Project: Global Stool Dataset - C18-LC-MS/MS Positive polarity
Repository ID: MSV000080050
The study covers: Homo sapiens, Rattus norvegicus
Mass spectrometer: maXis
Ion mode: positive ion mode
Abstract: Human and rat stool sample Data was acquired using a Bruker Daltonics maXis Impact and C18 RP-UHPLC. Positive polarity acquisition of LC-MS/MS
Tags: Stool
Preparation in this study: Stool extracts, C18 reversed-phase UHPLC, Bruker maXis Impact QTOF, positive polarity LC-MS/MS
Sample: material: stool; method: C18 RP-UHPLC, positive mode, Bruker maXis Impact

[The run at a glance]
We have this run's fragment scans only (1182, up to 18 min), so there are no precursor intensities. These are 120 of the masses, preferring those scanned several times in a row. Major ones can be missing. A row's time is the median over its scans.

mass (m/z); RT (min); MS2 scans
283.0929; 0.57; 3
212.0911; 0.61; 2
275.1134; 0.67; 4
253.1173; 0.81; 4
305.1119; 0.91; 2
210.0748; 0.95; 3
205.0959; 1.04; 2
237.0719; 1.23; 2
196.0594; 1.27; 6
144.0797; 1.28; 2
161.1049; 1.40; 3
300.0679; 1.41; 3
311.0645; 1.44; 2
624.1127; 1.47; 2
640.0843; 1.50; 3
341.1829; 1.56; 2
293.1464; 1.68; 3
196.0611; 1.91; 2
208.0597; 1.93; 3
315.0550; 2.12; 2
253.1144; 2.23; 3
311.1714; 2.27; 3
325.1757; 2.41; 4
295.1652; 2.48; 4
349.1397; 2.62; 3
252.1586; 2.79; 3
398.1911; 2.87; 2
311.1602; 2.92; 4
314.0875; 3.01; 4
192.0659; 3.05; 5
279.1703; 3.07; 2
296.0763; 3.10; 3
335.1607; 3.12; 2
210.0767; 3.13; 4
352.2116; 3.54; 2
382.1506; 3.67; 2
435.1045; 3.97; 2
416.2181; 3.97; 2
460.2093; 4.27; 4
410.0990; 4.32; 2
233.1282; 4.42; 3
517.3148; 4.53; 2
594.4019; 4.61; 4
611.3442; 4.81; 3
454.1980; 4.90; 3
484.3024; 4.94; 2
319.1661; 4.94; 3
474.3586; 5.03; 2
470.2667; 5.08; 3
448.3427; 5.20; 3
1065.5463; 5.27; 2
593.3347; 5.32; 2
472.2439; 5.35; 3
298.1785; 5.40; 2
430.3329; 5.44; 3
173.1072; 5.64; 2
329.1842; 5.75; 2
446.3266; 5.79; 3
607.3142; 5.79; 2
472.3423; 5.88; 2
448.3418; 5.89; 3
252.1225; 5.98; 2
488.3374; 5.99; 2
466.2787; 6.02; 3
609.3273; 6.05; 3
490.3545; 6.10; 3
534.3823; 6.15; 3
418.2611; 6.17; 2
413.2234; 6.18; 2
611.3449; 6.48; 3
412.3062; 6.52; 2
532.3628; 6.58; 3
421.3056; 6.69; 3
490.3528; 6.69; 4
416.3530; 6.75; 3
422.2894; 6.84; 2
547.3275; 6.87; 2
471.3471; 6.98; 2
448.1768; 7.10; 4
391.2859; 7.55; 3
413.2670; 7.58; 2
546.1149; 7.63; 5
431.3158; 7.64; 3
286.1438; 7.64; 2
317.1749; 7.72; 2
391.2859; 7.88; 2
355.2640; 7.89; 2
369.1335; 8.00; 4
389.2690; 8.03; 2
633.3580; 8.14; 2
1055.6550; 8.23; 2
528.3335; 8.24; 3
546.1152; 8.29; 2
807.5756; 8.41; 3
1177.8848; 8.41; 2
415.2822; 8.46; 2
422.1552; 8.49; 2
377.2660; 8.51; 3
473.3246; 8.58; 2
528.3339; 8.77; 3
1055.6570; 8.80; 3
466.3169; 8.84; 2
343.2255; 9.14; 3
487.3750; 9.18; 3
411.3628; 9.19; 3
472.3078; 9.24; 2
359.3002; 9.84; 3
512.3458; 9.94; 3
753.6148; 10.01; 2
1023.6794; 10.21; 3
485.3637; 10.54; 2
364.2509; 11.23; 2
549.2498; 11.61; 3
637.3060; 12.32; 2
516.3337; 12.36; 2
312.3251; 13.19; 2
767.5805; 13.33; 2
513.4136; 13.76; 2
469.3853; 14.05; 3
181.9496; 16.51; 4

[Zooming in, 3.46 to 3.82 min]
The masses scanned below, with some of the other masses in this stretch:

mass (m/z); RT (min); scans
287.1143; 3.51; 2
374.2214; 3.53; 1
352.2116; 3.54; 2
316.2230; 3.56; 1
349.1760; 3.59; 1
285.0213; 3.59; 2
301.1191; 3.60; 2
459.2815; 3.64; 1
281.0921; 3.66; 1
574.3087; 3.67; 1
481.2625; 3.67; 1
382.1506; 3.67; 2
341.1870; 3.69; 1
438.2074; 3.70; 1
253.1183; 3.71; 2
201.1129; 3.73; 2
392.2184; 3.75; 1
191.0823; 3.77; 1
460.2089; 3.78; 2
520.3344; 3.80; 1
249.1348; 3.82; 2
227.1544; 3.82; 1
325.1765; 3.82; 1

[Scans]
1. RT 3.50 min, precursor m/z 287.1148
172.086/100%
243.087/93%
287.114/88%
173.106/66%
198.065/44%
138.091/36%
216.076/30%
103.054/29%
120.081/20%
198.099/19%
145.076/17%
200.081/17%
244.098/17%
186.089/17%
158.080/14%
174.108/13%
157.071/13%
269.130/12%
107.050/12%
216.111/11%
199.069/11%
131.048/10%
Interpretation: Likely 10-(2-hydroxyethyl)-7,8-dimethylbenzo[g]pteridine-2,4-dione, Cc1cc2nc3c(=O)[nH]c(=O)nc-3n(CCO)c2cc1C (C14H14N4O3, [M+H]+). (p = 0.74). Likely class: Pteridines and derivatives.
Structure candidates for C14H14N4O3 [M+H]+, most likely first:
74% 10-(2-hydroxyethyl)-7,8-dimethylbenzo[g]pteridine-2,4-dione, Cc1cc2nc3c(=O)[nH]c(=O)nc-3n(CCO)c2cc1C
26% not listed
Fragment ions:
103.054: C8H7+ (C6H8N4O3 lost)
107.050: C7H7O+ (C7H8N4O2 lost)
120.081: C8H10N+ (C6H5N3O3 lost)
131.048: C9H7O+ (C5H8N4O2 lost)
138.091: C8H12NO+ (C6H3N3O2 lost)
145.076: C9H9N2+ (C5H6N2O3 lost)
157.071: C5H9N4O2+ (C9H6O lost)
172.086: C10H10N3+ (C4H5NO3 lost)
173.106: C11H13N2+ (C3H2N2O3 lost)
198.065: C11H8N3O+ (C3H7NO2 lost)
200.081: C11H10N3O+ (C3H5NO2 lost)
216.076: C11H10N3O2+ (C3H5NO lost)
216.111: C12H14N3O+ (C2HNO2 lost)
243.087: C12H11N4O2+ (C2H4O lost)
287.114: C14H15N4O3+ (precursor)

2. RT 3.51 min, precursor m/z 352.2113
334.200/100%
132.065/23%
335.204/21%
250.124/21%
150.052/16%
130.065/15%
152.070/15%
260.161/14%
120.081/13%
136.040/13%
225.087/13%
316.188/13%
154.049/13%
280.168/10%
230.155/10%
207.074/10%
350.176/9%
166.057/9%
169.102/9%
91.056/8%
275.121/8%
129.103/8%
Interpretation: Ion C19H30NO5+, likely [M+H]+ of C19H29NO5; structure open. (p = 0.88).
Fragment ions:
120.081: C8H10N+
130.065: C9H8N+
132.065: C5H10NO3+
136.040: C7H6NO2+
152.070: C8H10NO2+
154.049: C7H8NO3+ (C12H22O2 lost)
169.102: C13H13+
230.155: C15H20NO+ (C4H10O4 lost)
250.124: C17H16NO+
280.168: C19H22NO+
316.188: C19H26NO3+ (2 H2O lost)
334.200: C19H28NO4+ (H2O lost)

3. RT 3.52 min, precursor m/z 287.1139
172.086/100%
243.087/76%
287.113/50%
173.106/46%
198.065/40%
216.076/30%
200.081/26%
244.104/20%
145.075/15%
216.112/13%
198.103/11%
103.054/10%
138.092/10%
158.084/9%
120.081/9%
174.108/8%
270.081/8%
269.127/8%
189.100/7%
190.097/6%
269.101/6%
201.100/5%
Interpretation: Likely 10-(2-hydroxyethyl)-7,8-dimethylbenzo[g]pteridine-2,4-dione, Cc1cc2nc3c(=O)[nH]c(=O)nc-3n(CCO)c2cc1C (C14H14N4O3, [M+H]+). (p = 0.77).
Structure candidates for C14H14N4O3 [M+H]+, most likely first:
77% 10-(2-hydroxyethyl)-7,8-dimethylbenzo[g]pteridine-2,4-dione, Cc1cc2nc3c(=O)[nH]c(=O)nc-3n(CCO)c2cc1C
23% not listed
Fragment ions:
103.054: C8H7+ (C6H8N4O3 lost)
120.081: C8H10N+ (C6H5N3O3 lost)
138.092: C8H12NO+ (C6H3N3O2 lost)
145.075: C9H9N2+ (C5H6N2O3 lost)
172.086: C10H10N3+ (C4H5NO3 lost)
173.106: C11H13N2+ (C3H2N2O3 lost)
190.097: C10H12N3O+ (C4H3NO2 lost)
198.065: C11H8N3O+ (C3H7NO2 lost)
198.103: C12H12N3+ (C2H3NO3 lost)
200.081: C11H10N3O+ (C3H5NO2 lost)
216.076: C11H10N3O2+ (C3H5NO lost)
216.112: C12H14N3O+ (C2HNO2 lost)
243.087: C12H11N4O2+ (C2H4O lost)
269.101: C14H13N4O2+ (H2O lost)
287.113: C14H15N4O3+ (precursor)

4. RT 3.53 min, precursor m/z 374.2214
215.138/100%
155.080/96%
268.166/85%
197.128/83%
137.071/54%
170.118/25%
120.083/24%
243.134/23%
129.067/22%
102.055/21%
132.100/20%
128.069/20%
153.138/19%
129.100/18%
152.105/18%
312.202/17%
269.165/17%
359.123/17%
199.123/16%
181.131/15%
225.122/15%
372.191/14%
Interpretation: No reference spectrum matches. No formula scored well. By mass alone: 153.138 C9H17N2+, 102.055 C4H8NO2+.

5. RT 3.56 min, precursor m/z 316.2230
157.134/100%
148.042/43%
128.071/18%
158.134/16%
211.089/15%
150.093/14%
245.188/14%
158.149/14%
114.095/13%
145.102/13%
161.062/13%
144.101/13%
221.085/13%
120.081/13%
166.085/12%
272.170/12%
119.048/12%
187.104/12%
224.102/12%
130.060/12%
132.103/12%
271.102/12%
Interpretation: Tentative composition C15H30N3O4+. This scan alone may not settle the call.

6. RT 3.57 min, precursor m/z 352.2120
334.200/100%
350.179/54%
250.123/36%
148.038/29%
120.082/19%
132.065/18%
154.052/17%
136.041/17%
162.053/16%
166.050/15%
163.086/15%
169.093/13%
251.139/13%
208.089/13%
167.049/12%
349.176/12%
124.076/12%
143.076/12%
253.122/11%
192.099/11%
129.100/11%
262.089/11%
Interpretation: The ion is C19H30NO5+. (p = 0.94).
Fragment ions:
120.082: C8H10N+
124.076: C7H10NO+
132.065: C5H10NO3+
148.038: C8H6NO2+
162.053: C9H8NO2+ (C10H22O3 lost)
166.050: C8H8NO3+ (C11H22O2 lost)
167.049: C12H7O+
250.123: C17H16NO+
253.122: C17H17O2+
334.200: C19H28NO4+ (H2O lost)

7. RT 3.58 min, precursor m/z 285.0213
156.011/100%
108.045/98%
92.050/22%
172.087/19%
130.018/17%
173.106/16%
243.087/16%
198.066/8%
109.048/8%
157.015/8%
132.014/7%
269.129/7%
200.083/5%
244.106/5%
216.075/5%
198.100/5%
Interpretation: Likely Sulfachloropyridazine, Nc1ccc(S(=O)(=O)Nc2ccc(Cl)nn2)cc1 (C10H9ClN4O2S, [M+H]+). (p = 0.85).
Structure candidates for C10H9ClN4O2S [M+H]+, most likely first:
85% Sulfachloropyridazine, Nc1ccc(S(=O)(=O)Nc2ccc(Cl)nn2)cc1
4% Sulfaclozine, Nc1ccc(S(=O)(=O)Nc2cncc(Cl)n2)cc1
11% not listed
Fragment ions:
92.050: C6H6N+ from *c1ccc(N)cc1
108.045: C6H6NO+ (C4H4ClN3OS lost)
156.011: C6H6NO2S+ from *S(=O)(=O)c1ccc(N)cc1
172.087: C10H10N3+ (ClNO2S lost)

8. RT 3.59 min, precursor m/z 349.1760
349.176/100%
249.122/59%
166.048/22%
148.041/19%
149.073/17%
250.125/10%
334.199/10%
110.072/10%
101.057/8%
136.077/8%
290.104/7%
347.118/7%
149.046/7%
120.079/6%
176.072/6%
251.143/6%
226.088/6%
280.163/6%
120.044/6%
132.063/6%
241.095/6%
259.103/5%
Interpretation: Ion C18H25N2O5+, likely [M+H]+ of C18H24N2O5; structure open. This scan alone may not settle the call. (p = 0.71).
Fragment ions:
120.044: C7H6NO+
166.048: C8H8NO3+ (C10H17NO2 lost)
249.122: C13H17N2O3+ (C5H8O2 lost)
290.104: C15H16NO5+ (C3H9N lost)
349.176: C18H25N2O5+ (precursor)

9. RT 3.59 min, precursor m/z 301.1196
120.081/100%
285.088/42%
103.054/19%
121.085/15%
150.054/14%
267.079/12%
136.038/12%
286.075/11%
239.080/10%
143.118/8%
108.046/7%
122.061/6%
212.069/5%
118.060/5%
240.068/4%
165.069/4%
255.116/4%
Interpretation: Ion C16H17N2O4+, likely [M+H]+ of C16H16N2O4; structure open. (p = 0.95).
Structure candidates for C16H16N2O4 [M+H]+, most likely first:
11% NC(Cc1ccccc1)C(=O)Nc1ccc(O)c(C(=O)O)c1 (in silico)
89% not listed
Fragment ions:
103.054: C8H7+ (C8H10N2O4 lost)
120.081: C8H10N+ (C8H7NO4 lost)
122.061: C7H8NO+ (C9H9NO3 lost)
136.038: C7H6NO2+ (C9H11NO2 lost)
150.054: C8H8NO2+ (C8H9NO2 lost)
165.069: C13H9+ (C3H8N2O4 lost)
212.069: C13H10NO2+ (C3H7NO2 lost)
239.080: C14H11N2O2+ (C2H6O2 lost)
285.088: C15H13N2O4+ (CH4 lost)

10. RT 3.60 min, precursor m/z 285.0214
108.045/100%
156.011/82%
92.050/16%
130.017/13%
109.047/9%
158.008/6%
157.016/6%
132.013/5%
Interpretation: Likely Sulfachloropyridazine, Nc1ccc(S(=O)(=O)Nc2ccc(Cl)nn2)cc1 (C10H9ClN4O2S, [M+H]+). (p = 0.87).
Structure candidates for C10H9ClN4O2S [M+H]+, most likely first:
87% Sulfachloropyridazine, Nc1ccc(S(=O)(=O)Nc2ccc(Cl)nn2)cc1
4% Sulfaclozine, Nc1ccc(S(=O)(=O)Nc2cncc(Cl)n2)cc1
9% not listed
Fragment ions:
92.050: C6H6N+ from *c1ccc(N)cc1
108.045: C6H6NO+ (C4H4ClN3OS lost)
130.017: C4H5ClN3+ from *Nc1ccc(Cl)nn1
156.011: C6H6NO2S+ from *S(=O)(=O)c1ccc(N)cc1

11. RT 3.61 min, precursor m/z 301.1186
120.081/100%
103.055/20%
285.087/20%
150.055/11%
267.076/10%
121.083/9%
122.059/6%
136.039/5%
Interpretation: Ion C16H17N2O4+, likely [M+H]+ of C16H16N2O4; structure open. (p = 0.96).
Structure candidates for C16H16N2O4 [M+H]+, most likely first:
11% NC(Cc1ccccc1)C(=O)Nc1ccc(O)c(C(=O)O)c1 (in silico)
89% not listed
Fragment ions:
103.055: C8H7+ (C8H10N2O4 lost)
120.081: C8H10N+ (C8H7NO4 lost)
122.059: C7H8NO+ (C9H9NO3 lost)
136.039: C7H6NO2+ (C9H11NO2 lost)
150.055: C8H8NO2+ (C8H9NO2 lost)
267.076: C15H11N2O3+
285.087: C15H13N2O4+ (CH4 lost)

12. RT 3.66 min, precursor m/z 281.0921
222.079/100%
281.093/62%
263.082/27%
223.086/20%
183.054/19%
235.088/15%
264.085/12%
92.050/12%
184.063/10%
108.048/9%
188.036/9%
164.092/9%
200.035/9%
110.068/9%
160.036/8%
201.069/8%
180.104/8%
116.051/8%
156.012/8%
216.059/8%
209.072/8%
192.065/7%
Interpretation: Ion C16H13N2O3+, likely [M+H]+ of C16H12N2O3; structure open. (p = 0.81).
Fragment ions:
92.050: C6H6N+ (C10H7NO3 lost)
183.054: C11H7N2O+ (C5H6O2 lost)
192.065: C10H10NO3+ (C6H3N lost)
223.086: C14H11N2O+ (C2H2O2 lost)
263.082: C16H11N2O2+ (H2O lost)
281.093: C16H13N2O3+ (precursor)

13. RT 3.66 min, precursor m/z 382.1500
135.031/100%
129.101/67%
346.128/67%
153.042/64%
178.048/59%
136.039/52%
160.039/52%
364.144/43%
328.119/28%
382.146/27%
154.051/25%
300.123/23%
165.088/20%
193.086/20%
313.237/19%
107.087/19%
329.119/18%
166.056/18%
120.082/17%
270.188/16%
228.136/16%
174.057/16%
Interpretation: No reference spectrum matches. No formula scored well. Mass differences fit 2 H2O to 346.128, 3 H2O to 328.119.

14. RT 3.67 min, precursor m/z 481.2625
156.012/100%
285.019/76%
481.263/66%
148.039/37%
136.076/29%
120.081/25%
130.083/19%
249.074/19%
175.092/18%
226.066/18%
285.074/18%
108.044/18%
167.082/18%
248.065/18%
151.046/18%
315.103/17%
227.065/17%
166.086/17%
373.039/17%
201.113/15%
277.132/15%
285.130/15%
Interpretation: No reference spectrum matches. No formula scored well. By mass alone: 120.081 C8H10N+.

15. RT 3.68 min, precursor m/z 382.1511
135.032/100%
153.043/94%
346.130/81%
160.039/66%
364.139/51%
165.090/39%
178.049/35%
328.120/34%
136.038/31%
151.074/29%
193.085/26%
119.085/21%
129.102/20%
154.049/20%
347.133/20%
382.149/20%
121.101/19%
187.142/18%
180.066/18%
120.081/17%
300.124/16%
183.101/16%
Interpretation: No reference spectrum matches. No formula scored well. Mass differences fit H2O to 364.139, 2 H2O to 346.130, 3 H2O to 328.120. By mass alone: 121.101 C9H13+, 120.081 C8H10N+, 119.085 C9H11+.

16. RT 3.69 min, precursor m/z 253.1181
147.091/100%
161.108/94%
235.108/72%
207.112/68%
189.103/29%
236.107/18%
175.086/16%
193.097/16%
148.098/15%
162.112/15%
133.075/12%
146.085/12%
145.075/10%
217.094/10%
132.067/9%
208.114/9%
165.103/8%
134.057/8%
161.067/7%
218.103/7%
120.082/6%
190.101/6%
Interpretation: Ion C12H17N2O4+, likely [M+H]+ of C12H16N2O4; structure open. (p = 0.98).
Structure candidates for C12H16N2O4 [M+H]+, most likely first:
43% 3-ethyl-2,5-pyrazinedipropanoic acid, CCc1nc(CCC(=O)O)cnc1CCC(=O)O
11% Cc1nc(CCC(=O)O)c(C)nc1CCC(=O)O
3% O=C(O)CCCc1cnc(CCCC(=O)O)cn1 (in silico)
43% not listed
Fragment ions:
120.082: C8H10N+ (C4H7NO4 lost)
133.075: C8H9N2+ (C4H8O4 lost)
145.075: C9H9N2+ (C3H8O4 lost)
147.091: C9H11N2+ (C3H6O4 lost)
161.108: C10H13N2+ (C2H4O4 lost)
165.103: C9H13N2O+ (C3H4O3 lost)
175.086: C10H11N2O+ (C2H6O3 lost)
189.103: C11H13N2O+ (CH2O2 + H2O lost)
193.097: C10H13N2O2+ (C2H4O2 lost)
207.112: C11H15N2O2+ (CH2O2 lost)
235.108: C12H15N2O3+ (H2O lost)

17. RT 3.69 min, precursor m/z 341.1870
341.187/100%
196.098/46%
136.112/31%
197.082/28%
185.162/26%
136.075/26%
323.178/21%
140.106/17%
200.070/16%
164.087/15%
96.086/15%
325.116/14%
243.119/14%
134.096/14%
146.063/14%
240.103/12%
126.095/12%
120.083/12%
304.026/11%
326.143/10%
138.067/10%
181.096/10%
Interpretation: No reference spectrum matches. No formula scored well. By mass alone: 136.112 C9H14N+, 134.096 C9H12N+.

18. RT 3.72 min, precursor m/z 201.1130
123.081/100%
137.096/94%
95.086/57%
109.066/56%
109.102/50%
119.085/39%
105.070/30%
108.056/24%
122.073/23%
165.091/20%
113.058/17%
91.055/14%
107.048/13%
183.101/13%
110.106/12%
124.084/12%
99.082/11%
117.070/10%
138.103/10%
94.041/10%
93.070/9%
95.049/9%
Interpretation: The ion is C10H17O4+. (p = 1.00).
Fragment ions:
91.055: C7H7+
93.070: C7H9+ (C3H8O4 lost)
95.049: C6H7O+ (C4H10O3 lost)
95.086: C7H11+ (C3H6O4 lost)
105.070: C8H9+
107.048: C7H7O+
109.066: C7H9O+ (C3H8O3 lost)
109.102: C8H13+ (C2H4O4 lost)
117.070: C9H9+
119.085: C9H11+
123.081: C8H11O+ (C2H6O3 lost)
137.096: C9H13O+ (CH2O2 + H2O lost)
165.091: C10H13O2+ (2 H2O lost)
183.101: C10H15O3+ (H2O lost)

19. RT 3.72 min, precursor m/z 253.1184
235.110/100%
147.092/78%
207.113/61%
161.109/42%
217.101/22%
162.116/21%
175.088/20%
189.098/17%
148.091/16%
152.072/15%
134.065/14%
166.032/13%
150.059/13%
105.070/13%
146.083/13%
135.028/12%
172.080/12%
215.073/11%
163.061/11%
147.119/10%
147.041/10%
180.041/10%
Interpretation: Ion C12H17N2O4+, likely [M+H]+ of C12H16N2O4; structure open.

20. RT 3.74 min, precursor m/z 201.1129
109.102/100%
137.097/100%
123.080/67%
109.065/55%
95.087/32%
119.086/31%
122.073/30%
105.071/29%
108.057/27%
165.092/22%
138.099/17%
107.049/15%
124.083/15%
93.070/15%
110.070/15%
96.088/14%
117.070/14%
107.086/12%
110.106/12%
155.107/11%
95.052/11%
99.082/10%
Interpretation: Ion C10H17O4+, likely [M+H]+ of C10H16O4; structure open. (p = 0.93).
Fragment ions:
93.070: C7H9+ (C3H8O4 lost)
95.087: C7H11+ (C3H6O4 lost)
105.071: C8H9+
107.049: C7H7O+
107.086: C8H11+ (C2H6O4 lost)
109.065: C7H9O+ (C3H8O3 lost)
117.070: C9H9+
119.086: C9H11+
123.080: C8H11O+ (C2H6O3 lost)
137.097: C9H13O+ (CH2O2 + H2O lost)
155.107: C9H15O2+ (CH2O2 lost)
165.092: C10H13O2+ (2 H2O lost)

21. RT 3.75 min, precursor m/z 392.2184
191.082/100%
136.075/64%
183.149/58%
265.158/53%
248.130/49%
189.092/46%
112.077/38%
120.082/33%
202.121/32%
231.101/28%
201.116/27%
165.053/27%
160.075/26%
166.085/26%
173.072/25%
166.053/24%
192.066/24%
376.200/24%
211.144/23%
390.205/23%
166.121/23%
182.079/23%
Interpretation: Tentative composition C20H30N3O5+. This scan alone may not settle the call. (p = 0.66).
Fragment ions:
120.082: C8H10N+
136.075: C8H10NO+
160.075: C10H10NO+
165.053: C9H9O3+
166.085: C9H12NO2+
183.149: C10H19N2O+
189.092: C12H13O2+
191.082: C10H11N2O2+
192.066: C10H10NO3+
202.121: C13H16NO+ (C7H14N2O4 lost)
211.144: C11H19N2O2+ (C9H11NO3 lost)
231.101: C14H15O3+ (C6H15N3O2 lost)
265.158: C19H21O+

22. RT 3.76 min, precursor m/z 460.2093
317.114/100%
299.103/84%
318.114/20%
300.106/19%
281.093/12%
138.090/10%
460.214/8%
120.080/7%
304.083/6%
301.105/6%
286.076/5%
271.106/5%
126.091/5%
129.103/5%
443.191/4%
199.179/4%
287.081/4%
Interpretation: Tentative composition C23H30N3O7+. (p = 0.73).
Fragment ions:
120.080: C8H10N+
126.091: C7H12NO+
138.090: C8H12NO+
199.179: C11H23N2O+
271.106: C15H15N2O3+ (C8H15NO4 lost)
299.103: C16H15N2O4+ (C7H15NO3 lost)
304.083: C15H14NO6+ (C8H16N2O lost)
318.114: C20H16NO3+

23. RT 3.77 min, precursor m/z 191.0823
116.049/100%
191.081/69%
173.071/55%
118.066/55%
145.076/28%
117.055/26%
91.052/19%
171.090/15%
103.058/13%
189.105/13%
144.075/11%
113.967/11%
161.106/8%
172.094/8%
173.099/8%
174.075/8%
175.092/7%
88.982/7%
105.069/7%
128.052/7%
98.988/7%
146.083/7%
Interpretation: Ion C10H11N2O2+, likely [M+H]+ of C10H10N2O2; structure open. (p = 0.82).
Fragment ions:
105.069: C8H9+ (C2H2N2O2 lost)
116.049: C8H6N+ (C2H5NO2 lost)
118.066: C8H8N+ (C2H3NO2 lost)
145.076: C9H9N2+ (CH2O2 lost)
173.071: C10H9N2O+ (H2O lost)
191.081: C10H11N2O2+ (precursor)

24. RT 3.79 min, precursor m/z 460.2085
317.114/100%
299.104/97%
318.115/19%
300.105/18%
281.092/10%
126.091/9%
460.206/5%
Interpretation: Tentative composition C23H30N3O7+. (p = 0.73).
Fragment ions:
126.091: C7H12NO+
281.092: C16H13N2O3+ (C7H17NO4 lost)
317.114: C16H17N2O5+ (C7H13NO2 lost)
460.206: C23H30N3O7+ (precursor)

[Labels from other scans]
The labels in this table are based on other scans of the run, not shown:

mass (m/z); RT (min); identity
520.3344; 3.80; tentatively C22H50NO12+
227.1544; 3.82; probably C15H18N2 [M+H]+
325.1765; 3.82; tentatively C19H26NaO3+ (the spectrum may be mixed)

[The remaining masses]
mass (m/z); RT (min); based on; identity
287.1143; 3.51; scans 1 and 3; likely 10-(2-hydroxyethyl)-7,8-dimethylbenzo[g]pteridine-2,4-dione, C14H14N4O3 [M+H]+
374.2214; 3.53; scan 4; no label
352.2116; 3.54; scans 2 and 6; probably C19H29NO5 [M+H]+
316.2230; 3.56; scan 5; tentatively C15H30N3O4+
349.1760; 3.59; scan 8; probably C18H24N2O5 [M+H]+
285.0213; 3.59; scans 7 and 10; likely Sulfachloropyridazine, C10H9ClN4O2S [M+H]+, often an added standard
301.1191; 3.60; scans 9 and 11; probably C16H16N2O4 [M+H]+
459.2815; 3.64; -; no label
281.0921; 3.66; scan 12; probably C16H12N2O3 [M+H]+
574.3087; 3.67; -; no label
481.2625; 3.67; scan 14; no label
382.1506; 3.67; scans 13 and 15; no label
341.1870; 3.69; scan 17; no label
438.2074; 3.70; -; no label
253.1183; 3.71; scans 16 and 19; probably C12H16N2O4 [M+H]+
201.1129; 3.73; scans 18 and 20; probably C10H16O4 [M+H]+
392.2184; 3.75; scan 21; tentatively C20H30N3O5+
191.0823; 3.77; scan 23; probably C10H10N2O2 [M+H]+
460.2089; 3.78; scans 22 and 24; tentatively C23H30N3O7+
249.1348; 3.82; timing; probably [M+Na]+ of the molecule that gives 227.1544 (C15H18N2)

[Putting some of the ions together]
- At 3.82 min, 2 masses probably come from one molecule, C15H18N2: 227.1544 [M+H]+ and 249.1348 [M+Na]+.